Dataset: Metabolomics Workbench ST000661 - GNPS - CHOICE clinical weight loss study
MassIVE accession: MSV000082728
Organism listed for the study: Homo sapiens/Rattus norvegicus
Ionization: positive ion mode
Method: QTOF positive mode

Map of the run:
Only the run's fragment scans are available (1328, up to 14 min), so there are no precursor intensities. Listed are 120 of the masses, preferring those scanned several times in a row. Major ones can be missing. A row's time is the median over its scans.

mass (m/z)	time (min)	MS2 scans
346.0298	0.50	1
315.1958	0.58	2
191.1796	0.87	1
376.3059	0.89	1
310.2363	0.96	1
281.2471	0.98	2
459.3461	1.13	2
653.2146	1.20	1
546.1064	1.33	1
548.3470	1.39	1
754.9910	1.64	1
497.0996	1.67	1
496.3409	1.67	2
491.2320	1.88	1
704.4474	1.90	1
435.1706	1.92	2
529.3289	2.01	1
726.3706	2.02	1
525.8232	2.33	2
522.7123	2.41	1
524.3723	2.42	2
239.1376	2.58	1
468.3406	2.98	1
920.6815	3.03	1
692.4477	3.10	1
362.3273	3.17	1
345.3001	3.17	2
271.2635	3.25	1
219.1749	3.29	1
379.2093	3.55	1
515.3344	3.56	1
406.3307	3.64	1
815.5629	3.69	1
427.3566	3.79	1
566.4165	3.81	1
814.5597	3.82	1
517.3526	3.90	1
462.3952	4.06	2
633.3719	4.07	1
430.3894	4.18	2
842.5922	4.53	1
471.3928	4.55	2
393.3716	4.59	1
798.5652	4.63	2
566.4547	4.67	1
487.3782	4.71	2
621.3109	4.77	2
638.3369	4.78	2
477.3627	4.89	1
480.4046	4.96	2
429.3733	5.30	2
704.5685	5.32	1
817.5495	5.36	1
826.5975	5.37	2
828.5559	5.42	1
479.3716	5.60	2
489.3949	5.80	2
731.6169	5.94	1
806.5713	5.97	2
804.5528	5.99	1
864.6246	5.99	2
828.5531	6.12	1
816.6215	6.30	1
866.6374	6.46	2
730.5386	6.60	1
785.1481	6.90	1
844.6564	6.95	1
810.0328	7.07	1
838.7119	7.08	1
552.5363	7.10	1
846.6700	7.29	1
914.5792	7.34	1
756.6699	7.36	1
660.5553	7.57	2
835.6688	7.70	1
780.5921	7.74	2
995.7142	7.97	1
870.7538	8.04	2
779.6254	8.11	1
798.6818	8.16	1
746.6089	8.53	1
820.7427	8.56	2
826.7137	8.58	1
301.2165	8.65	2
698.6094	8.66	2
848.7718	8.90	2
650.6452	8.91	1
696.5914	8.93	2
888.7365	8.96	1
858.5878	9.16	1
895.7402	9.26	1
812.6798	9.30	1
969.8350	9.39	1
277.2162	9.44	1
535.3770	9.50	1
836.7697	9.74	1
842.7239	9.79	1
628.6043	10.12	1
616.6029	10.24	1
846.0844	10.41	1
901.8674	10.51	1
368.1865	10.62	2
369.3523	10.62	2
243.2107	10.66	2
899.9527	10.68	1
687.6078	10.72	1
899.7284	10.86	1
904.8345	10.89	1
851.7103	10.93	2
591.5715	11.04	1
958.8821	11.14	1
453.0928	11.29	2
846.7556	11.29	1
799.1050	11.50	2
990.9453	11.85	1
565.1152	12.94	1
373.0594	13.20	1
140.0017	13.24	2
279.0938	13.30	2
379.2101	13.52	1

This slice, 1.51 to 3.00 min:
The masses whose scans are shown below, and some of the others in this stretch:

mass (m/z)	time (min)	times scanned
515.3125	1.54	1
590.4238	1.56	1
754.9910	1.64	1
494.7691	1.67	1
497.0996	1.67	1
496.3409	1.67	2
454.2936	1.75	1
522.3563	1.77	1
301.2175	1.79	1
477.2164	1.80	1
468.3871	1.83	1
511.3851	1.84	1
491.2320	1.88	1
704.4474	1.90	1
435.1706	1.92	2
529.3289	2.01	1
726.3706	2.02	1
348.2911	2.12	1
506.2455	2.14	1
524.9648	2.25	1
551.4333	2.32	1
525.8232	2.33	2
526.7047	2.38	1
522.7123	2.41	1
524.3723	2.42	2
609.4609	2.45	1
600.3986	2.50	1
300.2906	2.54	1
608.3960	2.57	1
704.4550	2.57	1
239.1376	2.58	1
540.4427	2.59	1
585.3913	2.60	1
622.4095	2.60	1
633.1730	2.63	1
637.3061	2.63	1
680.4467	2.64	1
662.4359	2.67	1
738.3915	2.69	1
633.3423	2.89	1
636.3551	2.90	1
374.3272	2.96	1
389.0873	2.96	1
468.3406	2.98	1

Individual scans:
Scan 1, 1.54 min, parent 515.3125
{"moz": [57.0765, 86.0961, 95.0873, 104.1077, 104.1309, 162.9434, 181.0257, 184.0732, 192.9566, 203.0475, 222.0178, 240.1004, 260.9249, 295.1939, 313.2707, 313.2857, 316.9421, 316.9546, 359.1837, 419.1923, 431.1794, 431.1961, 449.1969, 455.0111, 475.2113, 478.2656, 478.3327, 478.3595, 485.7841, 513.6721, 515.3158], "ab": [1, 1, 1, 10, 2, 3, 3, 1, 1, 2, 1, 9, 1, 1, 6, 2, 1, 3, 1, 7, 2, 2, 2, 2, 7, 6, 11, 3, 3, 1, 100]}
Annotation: Fragments with one fitting formula: 104.1077 C5H14NO+, 86.0961 C5H12N+. No confident formula. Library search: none.

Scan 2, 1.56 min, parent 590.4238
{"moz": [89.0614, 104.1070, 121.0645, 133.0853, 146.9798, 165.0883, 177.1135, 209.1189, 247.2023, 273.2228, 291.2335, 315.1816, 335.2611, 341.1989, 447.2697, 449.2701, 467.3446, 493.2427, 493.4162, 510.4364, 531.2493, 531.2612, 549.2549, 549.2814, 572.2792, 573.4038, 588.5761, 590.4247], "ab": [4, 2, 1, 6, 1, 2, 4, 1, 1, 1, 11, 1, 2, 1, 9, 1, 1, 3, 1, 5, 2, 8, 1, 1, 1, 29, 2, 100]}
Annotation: Ion C31H60NO9+, likely [M+NH4]+ of C31H56O9; structure open. This scan alone may not settle the call.
Peak formulas, by exact mass:
  m/z 291.2335 C19H31O2+
  m/z 573.4038 C31H57O9+ (NH3 lost)
  m/z 590.4247 C31H60NO9+ precursor
Candidates for C31H56O9 [M+NH4]+, with the chance of each:
  CCCCCCC(C)(C)c1ccc(OCCOCCOCCOCCOCCOCCOCCOCCO)cc1: 12%
  CCCCCCCCCc1ccc(OCCOCCOCCOCCOCCOCCOCCOCCO)cc1: 11%
  other: 77%

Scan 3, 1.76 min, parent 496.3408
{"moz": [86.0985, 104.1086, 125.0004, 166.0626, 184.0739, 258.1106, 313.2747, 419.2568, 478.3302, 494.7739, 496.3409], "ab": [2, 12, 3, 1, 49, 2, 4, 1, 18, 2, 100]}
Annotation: [M+H]+ of LPC 16:0, C24H50NO7P (rule-based lipid annotation).
Peak formulas, by exact mass:
  m/z 125.0004 C2H6O4P+
  m/z 184.0739 C5H15NO4P+
  m/z 313.2747 C19H37O3+
  m/z 478.3302 C24H49NO6P+ (H2O lost)
  m/z 496.3409 C24H51NO7P+ precursor

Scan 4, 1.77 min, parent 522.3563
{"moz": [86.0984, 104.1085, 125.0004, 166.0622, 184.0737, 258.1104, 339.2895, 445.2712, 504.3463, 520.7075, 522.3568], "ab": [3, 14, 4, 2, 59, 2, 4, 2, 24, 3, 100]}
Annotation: [M+H]+ of LPC 18:1, C26H52NO7P (rule-based lipid annotation).
Peak formulas, by exact mass:
  m/z 125.0004 C2H6O4P+
  m/z 184.0737 C5H15NO4P+
  m/z 339.2895 C21H39O3+
  m/z 504.3463 C26H51NO6P+ (H2O lost)
  m/z 522.3568 C26H53NO7P+ precursor

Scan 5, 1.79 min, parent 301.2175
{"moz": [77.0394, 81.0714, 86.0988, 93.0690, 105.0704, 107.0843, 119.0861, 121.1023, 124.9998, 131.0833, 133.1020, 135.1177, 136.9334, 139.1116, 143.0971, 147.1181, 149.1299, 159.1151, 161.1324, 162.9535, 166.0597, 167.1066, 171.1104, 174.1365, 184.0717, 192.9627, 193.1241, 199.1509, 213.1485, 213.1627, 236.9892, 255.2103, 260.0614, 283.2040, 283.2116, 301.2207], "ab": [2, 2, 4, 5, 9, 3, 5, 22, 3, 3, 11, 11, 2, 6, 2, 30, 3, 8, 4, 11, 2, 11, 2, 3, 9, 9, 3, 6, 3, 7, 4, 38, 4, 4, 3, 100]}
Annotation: Fragments with one fitting formula: 161.1324 C12H17+, 135.1177 C10H15+, 133.1020 C10H13+, 119.0861 C9H11+, 105.0704 C8H9+, 77.0394 C6H5+. No confident formula. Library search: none.

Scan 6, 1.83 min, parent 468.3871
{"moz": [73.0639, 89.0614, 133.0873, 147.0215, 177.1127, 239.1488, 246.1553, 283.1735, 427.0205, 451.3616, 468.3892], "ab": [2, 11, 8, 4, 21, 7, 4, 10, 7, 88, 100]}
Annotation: Ion C24H54NO7+, likely [M+NH4]+ of C24H50O7; structure open. Likely class: Organooxygen compounds.
Peak formulas, by exact mass:
  m/z 239.1488 C10H23O6+
  m/z 451.3616 C24H51O7+ (NH3 lost)
  m/z 468.3892 C24H54NO7+ precursor
Candidates for C24H50O7 [M+NH4]+, with the chance of each:
  Hexaethylene glycol monododecyl ether, CCCCCCCCCCCCOCCOCCOCCOCCOCCOCCO: 45%
  CCCCCCCCCCC(C)OCCOCCOCCOCCOCCOCCO (in silico): 4%
  CCCCCCCC(CCCC)OCCOCCOCCOCCOCCOCCO: 3%
  other: 48%

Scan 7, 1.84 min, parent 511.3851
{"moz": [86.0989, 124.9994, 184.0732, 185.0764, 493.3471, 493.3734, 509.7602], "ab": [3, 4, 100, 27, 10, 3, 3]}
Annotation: Ion C25H56N2O6P+, likely [M+NH4]+ of C25H52NO6P; structure open. Likely class: Glycerophospholipids.
Peak formulas, by exact mass:
  m/z 184.0732 C5H15NO4P+

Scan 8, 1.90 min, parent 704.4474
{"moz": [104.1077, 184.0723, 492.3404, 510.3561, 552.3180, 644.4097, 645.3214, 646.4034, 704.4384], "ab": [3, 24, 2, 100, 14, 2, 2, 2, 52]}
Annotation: Formula candidates: C36H63N3NaO9+ 0.26. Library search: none.

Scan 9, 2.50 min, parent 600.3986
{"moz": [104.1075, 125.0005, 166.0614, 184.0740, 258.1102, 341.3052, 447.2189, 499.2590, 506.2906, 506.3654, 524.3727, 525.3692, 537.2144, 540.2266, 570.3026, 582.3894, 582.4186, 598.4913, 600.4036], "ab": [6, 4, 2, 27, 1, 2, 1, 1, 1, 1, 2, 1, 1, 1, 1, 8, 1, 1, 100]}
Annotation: A weak lead: LPC 24:4, C32H58NO7P, [M+H]+.
Peak formulas, by exact mass:
  m/z 104.1075 C5H14NO+
  m/z 125.0005 C2H6O4P+
  m/z 184.0740 C5H15NO4P+
  m/z 258.1102 C8H21NO6P+
  m/z 341.3052 C21H41O3+
  m/z 524.3727 C26H55NO7P+ (C6H4 lost)
  m/z 582.3894 C32H57NO6P+ (H2O lost)
  m/z 600.4036 C32H59NO7P+ precursor

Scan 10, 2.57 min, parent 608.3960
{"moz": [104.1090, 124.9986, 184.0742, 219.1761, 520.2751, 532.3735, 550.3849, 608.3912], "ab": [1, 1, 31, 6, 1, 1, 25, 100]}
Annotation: A weak lead: PC 22:1;O, C30H58NO9P, [M+H]+.
Peak formulas, by exact mass:
  m/z 184.0742 C5H15NO4P+
  m/z 550.3849 C28H57NO7P+ (C2H2O2 lost)
  m/z 608.3912 C30H59NO9P+ precursor

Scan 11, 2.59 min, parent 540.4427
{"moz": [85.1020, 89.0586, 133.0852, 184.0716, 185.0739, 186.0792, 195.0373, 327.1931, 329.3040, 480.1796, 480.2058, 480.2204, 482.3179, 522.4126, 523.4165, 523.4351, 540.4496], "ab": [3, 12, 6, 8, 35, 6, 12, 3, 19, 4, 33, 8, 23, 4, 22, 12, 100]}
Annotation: Mass differences fit NH3 to 523.4165. Fragments with one fitting formula: 85.1020 C6H13+. No confident formula. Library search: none.

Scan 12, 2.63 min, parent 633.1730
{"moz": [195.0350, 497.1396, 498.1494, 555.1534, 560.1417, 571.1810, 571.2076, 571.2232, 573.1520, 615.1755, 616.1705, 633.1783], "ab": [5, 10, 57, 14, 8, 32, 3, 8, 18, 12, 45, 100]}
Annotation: Mass differences fit C2H4O2 to 573.1520. Formula candidates: C30H34O13P+ 0.27. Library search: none.

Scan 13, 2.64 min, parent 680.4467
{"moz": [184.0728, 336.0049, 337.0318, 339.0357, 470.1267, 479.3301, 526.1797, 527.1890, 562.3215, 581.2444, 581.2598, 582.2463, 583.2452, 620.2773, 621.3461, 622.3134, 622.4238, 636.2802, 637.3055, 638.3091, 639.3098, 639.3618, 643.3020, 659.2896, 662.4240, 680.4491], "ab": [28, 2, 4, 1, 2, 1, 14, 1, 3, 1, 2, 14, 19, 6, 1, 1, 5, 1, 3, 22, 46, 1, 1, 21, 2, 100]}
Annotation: Tentative composition C34H67NO10P+.

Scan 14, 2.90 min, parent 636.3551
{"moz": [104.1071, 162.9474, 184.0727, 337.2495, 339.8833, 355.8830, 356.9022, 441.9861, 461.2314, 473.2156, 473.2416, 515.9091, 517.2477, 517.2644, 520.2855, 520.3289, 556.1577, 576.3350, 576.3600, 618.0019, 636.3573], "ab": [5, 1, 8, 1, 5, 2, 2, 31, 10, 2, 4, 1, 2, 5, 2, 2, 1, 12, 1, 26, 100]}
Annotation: Mass differences fit C2H4O2 to 576.3350. Fragments with one fitting formula: 104.1071 C5H14NO+. No confident formula. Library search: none.

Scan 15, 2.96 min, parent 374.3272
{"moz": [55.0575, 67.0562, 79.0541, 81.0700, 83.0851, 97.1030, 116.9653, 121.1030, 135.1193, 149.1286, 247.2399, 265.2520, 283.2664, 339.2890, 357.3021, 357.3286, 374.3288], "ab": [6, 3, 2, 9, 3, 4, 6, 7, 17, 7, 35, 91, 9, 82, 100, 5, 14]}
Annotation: Likely the lipid MG 18:1 (C21H40O4, [M+NH4]+).
Peak formulas, by exact mass:
  m/z 81.0700 C6H9+
  m/z 265.2520 C18H33O+
  m/z 339.2890 C21H39O3+ (H2O + NH3 lost)
  m/z 357.3021 C21H41O4+ (NH3 lost)
  m/z 374.3288 C21H44NO4+ precursor

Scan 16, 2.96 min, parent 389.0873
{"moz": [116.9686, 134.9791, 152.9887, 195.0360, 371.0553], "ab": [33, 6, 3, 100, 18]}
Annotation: Ion C18H15F2N4O2S+, likely [M+H]+ of C18H14F2N4O2S; structure open.
Peak formulas, by exact mass:
  m/z 116.9686 C3FNOS+•
  m/z 371.0553 C18H11F2N3O2S+•
Candidates for C18H14F2N4O2S [M+H]+, with the chance of each:
  CCOc1ccc2nc(NC(=O)c3ccc4nc(C(F)F)[nH]c4c3)sc2c1: 43%
  other: 57%

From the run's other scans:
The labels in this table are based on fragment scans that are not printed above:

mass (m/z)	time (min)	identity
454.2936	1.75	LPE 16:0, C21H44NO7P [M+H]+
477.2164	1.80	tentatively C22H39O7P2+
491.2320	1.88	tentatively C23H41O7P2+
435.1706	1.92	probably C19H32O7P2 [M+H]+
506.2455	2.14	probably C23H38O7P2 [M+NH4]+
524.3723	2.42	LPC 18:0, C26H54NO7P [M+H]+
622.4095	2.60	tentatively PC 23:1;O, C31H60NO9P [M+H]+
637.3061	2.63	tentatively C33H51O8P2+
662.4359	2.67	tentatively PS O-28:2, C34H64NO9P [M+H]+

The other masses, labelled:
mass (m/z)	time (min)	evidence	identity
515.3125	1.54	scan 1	unassigned
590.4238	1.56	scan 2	probably C31H56O9 [M+NH4]+
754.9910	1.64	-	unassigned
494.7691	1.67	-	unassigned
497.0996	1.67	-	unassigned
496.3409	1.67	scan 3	LPC 16:0, C24H50NO7P [M+H]+
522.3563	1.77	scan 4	LPC 18:1, C26H52NO7P [M+H]+
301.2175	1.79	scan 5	unassigned
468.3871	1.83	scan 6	probably C24H50O7 [M+NH4]+
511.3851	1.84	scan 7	probably C25H52NO6P [M+NH4]+
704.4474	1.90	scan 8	unassigned
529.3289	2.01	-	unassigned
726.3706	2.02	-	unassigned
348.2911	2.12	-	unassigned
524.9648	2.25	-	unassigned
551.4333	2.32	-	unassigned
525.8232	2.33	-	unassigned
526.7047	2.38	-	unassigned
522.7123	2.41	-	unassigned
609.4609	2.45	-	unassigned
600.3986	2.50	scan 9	tentatively LPC 24:4, C32H58NO7P [M+H]+
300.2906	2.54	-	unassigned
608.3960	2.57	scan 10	tentatively PC 22:1;O, C30H58NO9P [M+H]+
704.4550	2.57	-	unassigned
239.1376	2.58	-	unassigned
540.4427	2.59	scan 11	unassigned
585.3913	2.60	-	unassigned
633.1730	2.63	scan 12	unassigned
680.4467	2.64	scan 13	tentatively C34H67NO10P+
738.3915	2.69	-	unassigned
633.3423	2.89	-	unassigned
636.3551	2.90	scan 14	unassigned
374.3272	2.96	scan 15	likely MG 18:1, C21H40O4 [M+NH4]+
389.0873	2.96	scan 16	probably C18H14F2N4O2S [M+H]+
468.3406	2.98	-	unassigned